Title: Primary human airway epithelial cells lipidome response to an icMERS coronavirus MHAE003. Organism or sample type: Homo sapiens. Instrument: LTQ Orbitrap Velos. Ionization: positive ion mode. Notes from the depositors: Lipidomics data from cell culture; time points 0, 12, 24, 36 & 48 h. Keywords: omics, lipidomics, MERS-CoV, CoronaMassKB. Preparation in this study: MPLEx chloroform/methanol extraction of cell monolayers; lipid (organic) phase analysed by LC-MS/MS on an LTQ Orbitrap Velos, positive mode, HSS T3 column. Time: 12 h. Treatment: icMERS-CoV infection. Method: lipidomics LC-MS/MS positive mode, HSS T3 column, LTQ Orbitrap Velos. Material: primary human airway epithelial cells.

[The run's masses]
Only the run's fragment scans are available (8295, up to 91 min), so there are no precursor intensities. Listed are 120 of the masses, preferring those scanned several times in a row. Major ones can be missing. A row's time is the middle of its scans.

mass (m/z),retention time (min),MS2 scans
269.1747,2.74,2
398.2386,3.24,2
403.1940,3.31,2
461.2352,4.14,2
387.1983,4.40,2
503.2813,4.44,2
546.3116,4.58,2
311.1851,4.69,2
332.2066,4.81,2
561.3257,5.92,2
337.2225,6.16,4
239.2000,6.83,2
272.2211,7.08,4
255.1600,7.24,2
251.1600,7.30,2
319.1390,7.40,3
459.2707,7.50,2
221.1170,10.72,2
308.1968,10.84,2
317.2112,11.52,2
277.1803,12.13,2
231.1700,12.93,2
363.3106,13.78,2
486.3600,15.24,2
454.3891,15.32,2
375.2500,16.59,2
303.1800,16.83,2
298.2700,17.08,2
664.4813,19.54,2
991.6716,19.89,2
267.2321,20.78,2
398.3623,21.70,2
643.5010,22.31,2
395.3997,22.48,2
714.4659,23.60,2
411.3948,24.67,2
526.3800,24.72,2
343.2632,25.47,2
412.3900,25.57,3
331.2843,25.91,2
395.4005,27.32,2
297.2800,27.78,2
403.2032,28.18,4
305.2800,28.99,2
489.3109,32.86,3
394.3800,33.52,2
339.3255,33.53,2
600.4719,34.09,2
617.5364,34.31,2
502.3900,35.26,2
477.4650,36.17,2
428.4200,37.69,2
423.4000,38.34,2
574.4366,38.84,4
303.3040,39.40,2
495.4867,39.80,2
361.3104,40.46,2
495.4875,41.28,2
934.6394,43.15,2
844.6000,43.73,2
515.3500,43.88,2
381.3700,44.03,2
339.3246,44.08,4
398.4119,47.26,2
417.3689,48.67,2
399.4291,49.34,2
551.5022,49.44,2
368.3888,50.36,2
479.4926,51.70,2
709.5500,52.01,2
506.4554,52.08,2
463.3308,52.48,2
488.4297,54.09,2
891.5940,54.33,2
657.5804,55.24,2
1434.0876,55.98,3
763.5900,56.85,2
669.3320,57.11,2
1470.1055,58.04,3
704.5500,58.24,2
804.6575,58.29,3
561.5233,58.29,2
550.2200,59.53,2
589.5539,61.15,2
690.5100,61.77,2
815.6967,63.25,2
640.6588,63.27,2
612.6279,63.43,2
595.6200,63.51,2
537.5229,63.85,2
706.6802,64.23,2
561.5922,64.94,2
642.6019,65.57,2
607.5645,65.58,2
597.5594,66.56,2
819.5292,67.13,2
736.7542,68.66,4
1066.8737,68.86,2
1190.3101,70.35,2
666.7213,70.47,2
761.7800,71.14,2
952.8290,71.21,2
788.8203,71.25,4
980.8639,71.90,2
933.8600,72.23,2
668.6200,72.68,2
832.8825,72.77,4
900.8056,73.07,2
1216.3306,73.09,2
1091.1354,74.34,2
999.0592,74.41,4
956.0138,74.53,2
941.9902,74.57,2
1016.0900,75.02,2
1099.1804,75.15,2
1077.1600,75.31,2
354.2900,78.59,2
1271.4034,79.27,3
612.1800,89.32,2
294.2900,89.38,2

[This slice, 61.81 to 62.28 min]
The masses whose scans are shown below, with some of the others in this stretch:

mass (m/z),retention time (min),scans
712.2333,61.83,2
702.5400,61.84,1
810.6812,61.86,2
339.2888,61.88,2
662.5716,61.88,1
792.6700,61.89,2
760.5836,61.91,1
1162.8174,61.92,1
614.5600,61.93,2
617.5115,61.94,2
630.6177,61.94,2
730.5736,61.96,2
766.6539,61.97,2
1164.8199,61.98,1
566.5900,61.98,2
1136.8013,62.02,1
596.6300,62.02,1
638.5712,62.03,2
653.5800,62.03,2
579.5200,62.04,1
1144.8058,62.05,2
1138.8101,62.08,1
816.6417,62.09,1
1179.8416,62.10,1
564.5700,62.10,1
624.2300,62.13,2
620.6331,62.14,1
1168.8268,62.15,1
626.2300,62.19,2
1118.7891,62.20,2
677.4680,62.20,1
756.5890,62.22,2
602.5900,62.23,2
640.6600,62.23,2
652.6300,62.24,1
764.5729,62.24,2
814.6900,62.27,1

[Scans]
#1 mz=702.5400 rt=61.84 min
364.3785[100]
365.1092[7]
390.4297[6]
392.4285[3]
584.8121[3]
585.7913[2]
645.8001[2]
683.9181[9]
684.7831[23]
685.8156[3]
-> Tentative composition C39H77NO7P+. A better scan would help confirm this. Some main peaks are unassigned, so the spectrum may be mixed.

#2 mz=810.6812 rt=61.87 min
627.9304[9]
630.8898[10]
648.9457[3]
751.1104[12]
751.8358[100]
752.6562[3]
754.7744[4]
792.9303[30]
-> Tentative composition C48H92NO8+. Some main peaks are unassigned, so the spectrum may be mixed.

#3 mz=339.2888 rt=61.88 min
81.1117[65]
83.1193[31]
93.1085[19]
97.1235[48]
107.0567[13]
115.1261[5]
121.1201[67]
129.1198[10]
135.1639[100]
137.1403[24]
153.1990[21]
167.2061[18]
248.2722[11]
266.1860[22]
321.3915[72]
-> The ion is C21H39O3+. A better scan would help confirm this. Some main peaks are unassigned, so the spectrum may be mixed.

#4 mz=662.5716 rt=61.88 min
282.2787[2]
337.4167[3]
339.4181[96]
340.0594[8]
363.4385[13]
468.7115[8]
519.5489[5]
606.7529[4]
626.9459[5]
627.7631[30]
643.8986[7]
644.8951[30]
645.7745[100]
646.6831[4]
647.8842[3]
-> Reads as inorganic or metal-containing ion. (p = 0.80)

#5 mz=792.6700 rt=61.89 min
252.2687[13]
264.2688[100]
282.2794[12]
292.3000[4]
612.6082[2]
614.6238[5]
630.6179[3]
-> Likely the lipid HexCer 42:2;O2 (C48H91NO8, [M+H-H2O]+). (p = 0.82).
Peak formulas, by exact mass:
252.2687: C17H34N+
264.2688: C18H34N+
282.2794: C18H36NO+
614.6238: C42H80NO+

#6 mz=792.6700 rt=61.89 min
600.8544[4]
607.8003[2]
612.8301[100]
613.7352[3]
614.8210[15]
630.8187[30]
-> The ion is C48H90NO7+. A better scan would help confirm this. Some main peaks are unassigned, so the spectrum may be mixed.

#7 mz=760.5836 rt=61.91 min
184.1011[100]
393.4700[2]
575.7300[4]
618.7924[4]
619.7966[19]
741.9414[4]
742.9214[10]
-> Tentative composition C42H83NO8P+. A better scan would help confirm this. (p = 0.69)

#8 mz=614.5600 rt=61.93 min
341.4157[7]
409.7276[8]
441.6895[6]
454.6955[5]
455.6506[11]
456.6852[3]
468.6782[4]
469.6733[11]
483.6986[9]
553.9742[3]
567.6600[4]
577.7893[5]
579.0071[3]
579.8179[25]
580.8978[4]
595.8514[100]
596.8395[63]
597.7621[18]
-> Reads as inorganic or metal-containing ion. (p = 0.65)

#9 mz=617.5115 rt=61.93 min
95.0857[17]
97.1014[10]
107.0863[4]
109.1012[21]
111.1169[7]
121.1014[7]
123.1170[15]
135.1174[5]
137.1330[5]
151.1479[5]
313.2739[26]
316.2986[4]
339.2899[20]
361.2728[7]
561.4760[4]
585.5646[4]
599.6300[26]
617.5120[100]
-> The ion is C37H70NaO5+. (p = 1.00). Likely class: Glycerolipids.
Peak formulas, by exact mass:
95.0857: C7H11+
97.1014: C7H13+
107.0863: C8H11+
109.1012: C8H13+
111.1169: C8H15+
121.1014: C9H13+
123.1170: C9H15+
135.1174: C10H15+
137.1330: C10H17+
151.1479: C11H19+
313.2739: C19H37O3+
339.2899: C21H39O3+
361.2728: C21H38NaO3+
617.5120: C37H70NaO5+ (precursor)

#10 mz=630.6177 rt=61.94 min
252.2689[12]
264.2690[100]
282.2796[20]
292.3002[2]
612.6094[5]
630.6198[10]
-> Lipid: Cer 18:1;O2/24:1 (C42H81NO3, [M+H-H2O]+).
Peak formulas, by exact mass:
252.2689: C17H34N+
264.2690: C18H34N+
282.2796: C18H36NO+
612.6094: C42H78NO+ loss of H2O
630.6198: C42H80NO2+ (precursor)

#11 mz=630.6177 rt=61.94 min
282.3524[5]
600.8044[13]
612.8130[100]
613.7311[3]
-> The ion is C42H80NO2+. A better scan would help confirm this. Some main peaks are unassigned, so the spectrum may be mixed.

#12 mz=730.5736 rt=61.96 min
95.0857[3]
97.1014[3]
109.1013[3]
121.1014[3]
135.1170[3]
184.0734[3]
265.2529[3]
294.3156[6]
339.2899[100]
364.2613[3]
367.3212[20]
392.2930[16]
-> The ion is C41H81NO7P+. (p = 0.99). Likely class: Glycerophospholipids.
Peak formulas, by exact mass:
294.3156: C20H40N+
339.2899: C21H39O3+
367.3212: C23H43O3+

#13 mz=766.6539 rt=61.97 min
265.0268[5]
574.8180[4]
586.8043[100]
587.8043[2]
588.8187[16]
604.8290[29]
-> The ion is C46H88NO7+. A better scan would help confirm this. Some main peaks are unassigned, so the spectrum may be mixed.

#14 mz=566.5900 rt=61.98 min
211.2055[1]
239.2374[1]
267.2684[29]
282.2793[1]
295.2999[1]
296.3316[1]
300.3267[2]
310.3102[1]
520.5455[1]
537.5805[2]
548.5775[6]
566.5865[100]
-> Tentative composition C37H76NO2+. A better scan would help confirm this. (p = 0.56).
Peak formulas, by exact mass:
267.2684: C18H35O+
300.3267: C19H42NO+
548.5775: C37H74NO+ loss of H2O
566.5865: C37H76NO2+ (precursor)

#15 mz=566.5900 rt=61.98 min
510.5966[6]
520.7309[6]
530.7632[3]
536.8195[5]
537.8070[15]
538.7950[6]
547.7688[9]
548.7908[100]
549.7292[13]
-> Reads as inorganic or metal-containing ion. (p = 0.65)

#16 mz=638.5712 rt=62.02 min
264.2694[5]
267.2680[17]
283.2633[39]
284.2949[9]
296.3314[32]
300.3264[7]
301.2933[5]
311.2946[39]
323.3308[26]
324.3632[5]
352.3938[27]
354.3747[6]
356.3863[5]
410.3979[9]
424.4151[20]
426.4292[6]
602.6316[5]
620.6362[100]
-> The ion is C39H76NO5+. (p = 0.94).
Peak formulas, by exact mass:
264.2694: C18H34N+
267.2680: C18H35O+
283.2633: C18H35O2+
284.2949: C18H38NO+
296.3314: C20H42N+
300.3264: C19H42NO+
311.2946: C20H39O2+
323.3308: C22H43O+
324.3632: C22H46N+
352.3938: C24H50N+
354.3747: C23H48NO+
410.3979: C26H52NO2+
424.4151: C27H54NO2+
426.4292: C27H56NO2+

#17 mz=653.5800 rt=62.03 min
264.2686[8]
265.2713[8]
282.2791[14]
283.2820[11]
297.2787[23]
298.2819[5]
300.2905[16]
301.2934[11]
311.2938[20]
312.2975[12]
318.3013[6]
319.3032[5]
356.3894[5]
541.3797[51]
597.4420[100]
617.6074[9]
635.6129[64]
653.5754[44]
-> Reads as inorganic or metal-containing ion. A better scan would help confirm this. (p = 0.78)

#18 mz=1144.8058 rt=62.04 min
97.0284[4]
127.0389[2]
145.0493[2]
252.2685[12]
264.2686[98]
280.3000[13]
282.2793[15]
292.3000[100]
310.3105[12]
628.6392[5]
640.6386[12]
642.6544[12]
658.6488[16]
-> Tentative composition C62H114NO17+. (p = 0.76).
Peak formulas, by exact mass:
97.0284: C5H5O2+
252.2685: C17H34N+
264.2686: C18H34N+
280.3000: C19H38N+
282.2793: C18H36NO+
292.3000: C20H38N+
310.3105: C20H40NO+
640.6386: C44H82NO+
642.6544: C44H84NO+
658.6488: C44H84NO2+

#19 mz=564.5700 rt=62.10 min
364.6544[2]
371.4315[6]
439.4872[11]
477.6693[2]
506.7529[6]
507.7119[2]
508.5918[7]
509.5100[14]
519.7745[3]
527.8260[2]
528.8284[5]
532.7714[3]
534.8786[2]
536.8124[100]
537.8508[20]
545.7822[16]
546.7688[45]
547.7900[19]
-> Reads as inorganic or metal-containing ion. (p = 0.65)

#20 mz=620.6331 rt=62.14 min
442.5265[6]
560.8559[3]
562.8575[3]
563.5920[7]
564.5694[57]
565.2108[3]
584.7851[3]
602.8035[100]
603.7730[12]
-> Reads as inorganic or metal-containing ion. (p = 0.65)

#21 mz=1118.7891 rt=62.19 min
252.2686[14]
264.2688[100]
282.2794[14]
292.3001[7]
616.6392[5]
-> Tentatively CCCCCCCCCCCCCC=CC(O)C(COC1OC(CO)C(OC2OC(CO)C(OC3OC(CO)C(O)C(O)C3O)C(O)C2O)C(O)C1O)NC(=O)CCCCCCCCCCCCCCCCCCCCCCC or a related isomer (C60H113NO18, [M+H-H2O]+). (p = 0.53). Likely class: Sphingolipids.
Peak formulas, by exact mass:
252.2686: C17H34N+
264.2688: C18H34N+
282.2794: C18H36NO+
292.3001: C20H38N+
616.6392: C42H82NO+
Structure candidates for C60H113NO18 [M+H-H2O]+, most likely first:
CCCCCCCCCCCCCC=CC(O)C(COC1OC(CO)C(OC2OC(CO)C(OC3OC(CO)C(O)C(O)C3O)C(O)C2O)C(O)C1O)NC(=O)CCCCCCCCCCCCCCCCCCCCCCC, p=25%
CCCCCCCCCCCCCC=CC(O)C(COC1OC(CO)C(O)C(OC2OC(CO)C(O)C(O)C2O)C1OC1OC(CO)C(O)C(O)C1O)NC(=O)CCCCCCCCCCCCCCCCCCCCCCC, p=7%
CCCCCCCCCCCCCC=CC(O)C(COC1OC(COC2OC(CO)C(OC3OC(CO)C(O)C(O)C3O)C(O)C2O)C(O)C(O)C1O)NC(=O)CCCCCCCCCCCCCCCCCCCCCCC, p=6%
iGb3Cer d18:1/24:0, CCCCCCCCCCCCCC=CC(O)C(COC1OC(CO)C(OC2OC(CO)C(O)C(OC3OC(CO)C(O)C(O)C3O)C2O)C(O)C1O)NC(=O)CCCCCCCCCCCCCCCCCCCCCCC, p=6%
other, p=56%

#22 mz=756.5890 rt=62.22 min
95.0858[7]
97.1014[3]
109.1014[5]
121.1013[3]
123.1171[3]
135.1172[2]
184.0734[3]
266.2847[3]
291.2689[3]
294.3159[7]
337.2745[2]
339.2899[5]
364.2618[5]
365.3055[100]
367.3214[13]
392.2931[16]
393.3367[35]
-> The ion is C43H83NO7P+. (p = 1.00). Likely class: Glycerophospholipids.
Peak formulas, by exact mass:
95.0858: C7H11+
109.1014: C8H13+
294.3159: C20H40N+
339.2899: C21H39O3+
365.3055: C23H41O3+
367.3214: C23H43O3+
393.3367: C25H45O3+

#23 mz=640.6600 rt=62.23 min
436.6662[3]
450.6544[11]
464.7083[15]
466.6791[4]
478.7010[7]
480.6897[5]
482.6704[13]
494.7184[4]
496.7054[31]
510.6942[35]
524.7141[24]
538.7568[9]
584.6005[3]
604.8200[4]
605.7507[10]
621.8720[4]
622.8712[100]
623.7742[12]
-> Reads as inorganic or metal-containing ion. (p = 0.65)

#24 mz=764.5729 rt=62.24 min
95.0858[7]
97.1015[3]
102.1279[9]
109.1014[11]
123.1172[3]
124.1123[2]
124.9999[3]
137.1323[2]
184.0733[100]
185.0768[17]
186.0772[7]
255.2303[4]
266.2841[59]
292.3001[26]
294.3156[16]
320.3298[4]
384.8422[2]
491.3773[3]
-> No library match. Formula: undetermined. Fragments with one fitting formula: 109.1014 C8H13+, 102.1279 C6H16N+, 95.0858 C7H11+.

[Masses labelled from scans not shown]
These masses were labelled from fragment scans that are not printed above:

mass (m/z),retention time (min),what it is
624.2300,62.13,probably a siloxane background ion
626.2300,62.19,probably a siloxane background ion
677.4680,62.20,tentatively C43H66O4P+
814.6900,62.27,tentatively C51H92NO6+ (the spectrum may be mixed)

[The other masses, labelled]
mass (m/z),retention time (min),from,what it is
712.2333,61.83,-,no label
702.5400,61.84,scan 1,tentatively C39H77NO7P+ (the spectrum may be mixed)
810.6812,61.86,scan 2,tentatively C48H92NO8+ (the spectrum may be mixed)
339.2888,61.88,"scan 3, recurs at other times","probably C21H39O3+ (the spectrum may be mixed) (perhaps background, or a peak's tail)"
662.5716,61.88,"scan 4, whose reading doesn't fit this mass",no label
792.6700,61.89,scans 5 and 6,"likely HexCer 42:2;O2, C48H91NO8 [M+H-H2O]+"
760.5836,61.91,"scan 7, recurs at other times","tentatively C42H83NO8P+ (perhaps background, or a peak's tail)"
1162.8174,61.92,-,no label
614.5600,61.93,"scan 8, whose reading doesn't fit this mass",no label
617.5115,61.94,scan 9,C37H70NaO5+
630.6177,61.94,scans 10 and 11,"Cer 18:1;O2/24:1, C42H81NO3 [M+H-H2O]+"
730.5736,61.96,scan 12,C41H81NO7P+
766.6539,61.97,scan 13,probably C46H88NO7+ (the spectrum may be mixed)
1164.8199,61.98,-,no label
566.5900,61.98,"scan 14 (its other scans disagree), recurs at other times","tentatively C37H76NO2+ (perhaps background, or a peak's tail)"
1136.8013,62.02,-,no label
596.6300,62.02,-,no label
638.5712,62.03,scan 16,C39H76NO5+
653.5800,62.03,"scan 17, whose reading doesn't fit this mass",no label
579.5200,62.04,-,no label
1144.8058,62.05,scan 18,tentatively C62H114NO17+
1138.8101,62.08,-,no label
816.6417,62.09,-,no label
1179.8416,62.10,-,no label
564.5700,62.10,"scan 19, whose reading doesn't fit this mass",no label
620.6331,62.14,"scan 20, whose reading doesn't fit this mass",no label
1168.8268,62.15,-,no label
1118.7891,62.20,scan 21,"tentatively CCCCCCCCCCCCCC=CC(O)C(COC1OC(CO)C(OC2OC(CO)C(OC3OC(CO)C(O)C(O)C3O)C(O)C2O)C(O)C1O)NC(=O)CCCCCCCCCCCCCCCCCCCCCCC or an isomer, C60H113NO18 [M+H-H2O]+"
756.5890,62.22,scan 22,C43H83NO7P+
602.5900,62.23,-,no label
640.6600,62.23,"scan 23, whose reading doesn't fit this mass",no label
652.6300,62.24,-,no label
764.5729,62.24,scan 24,no label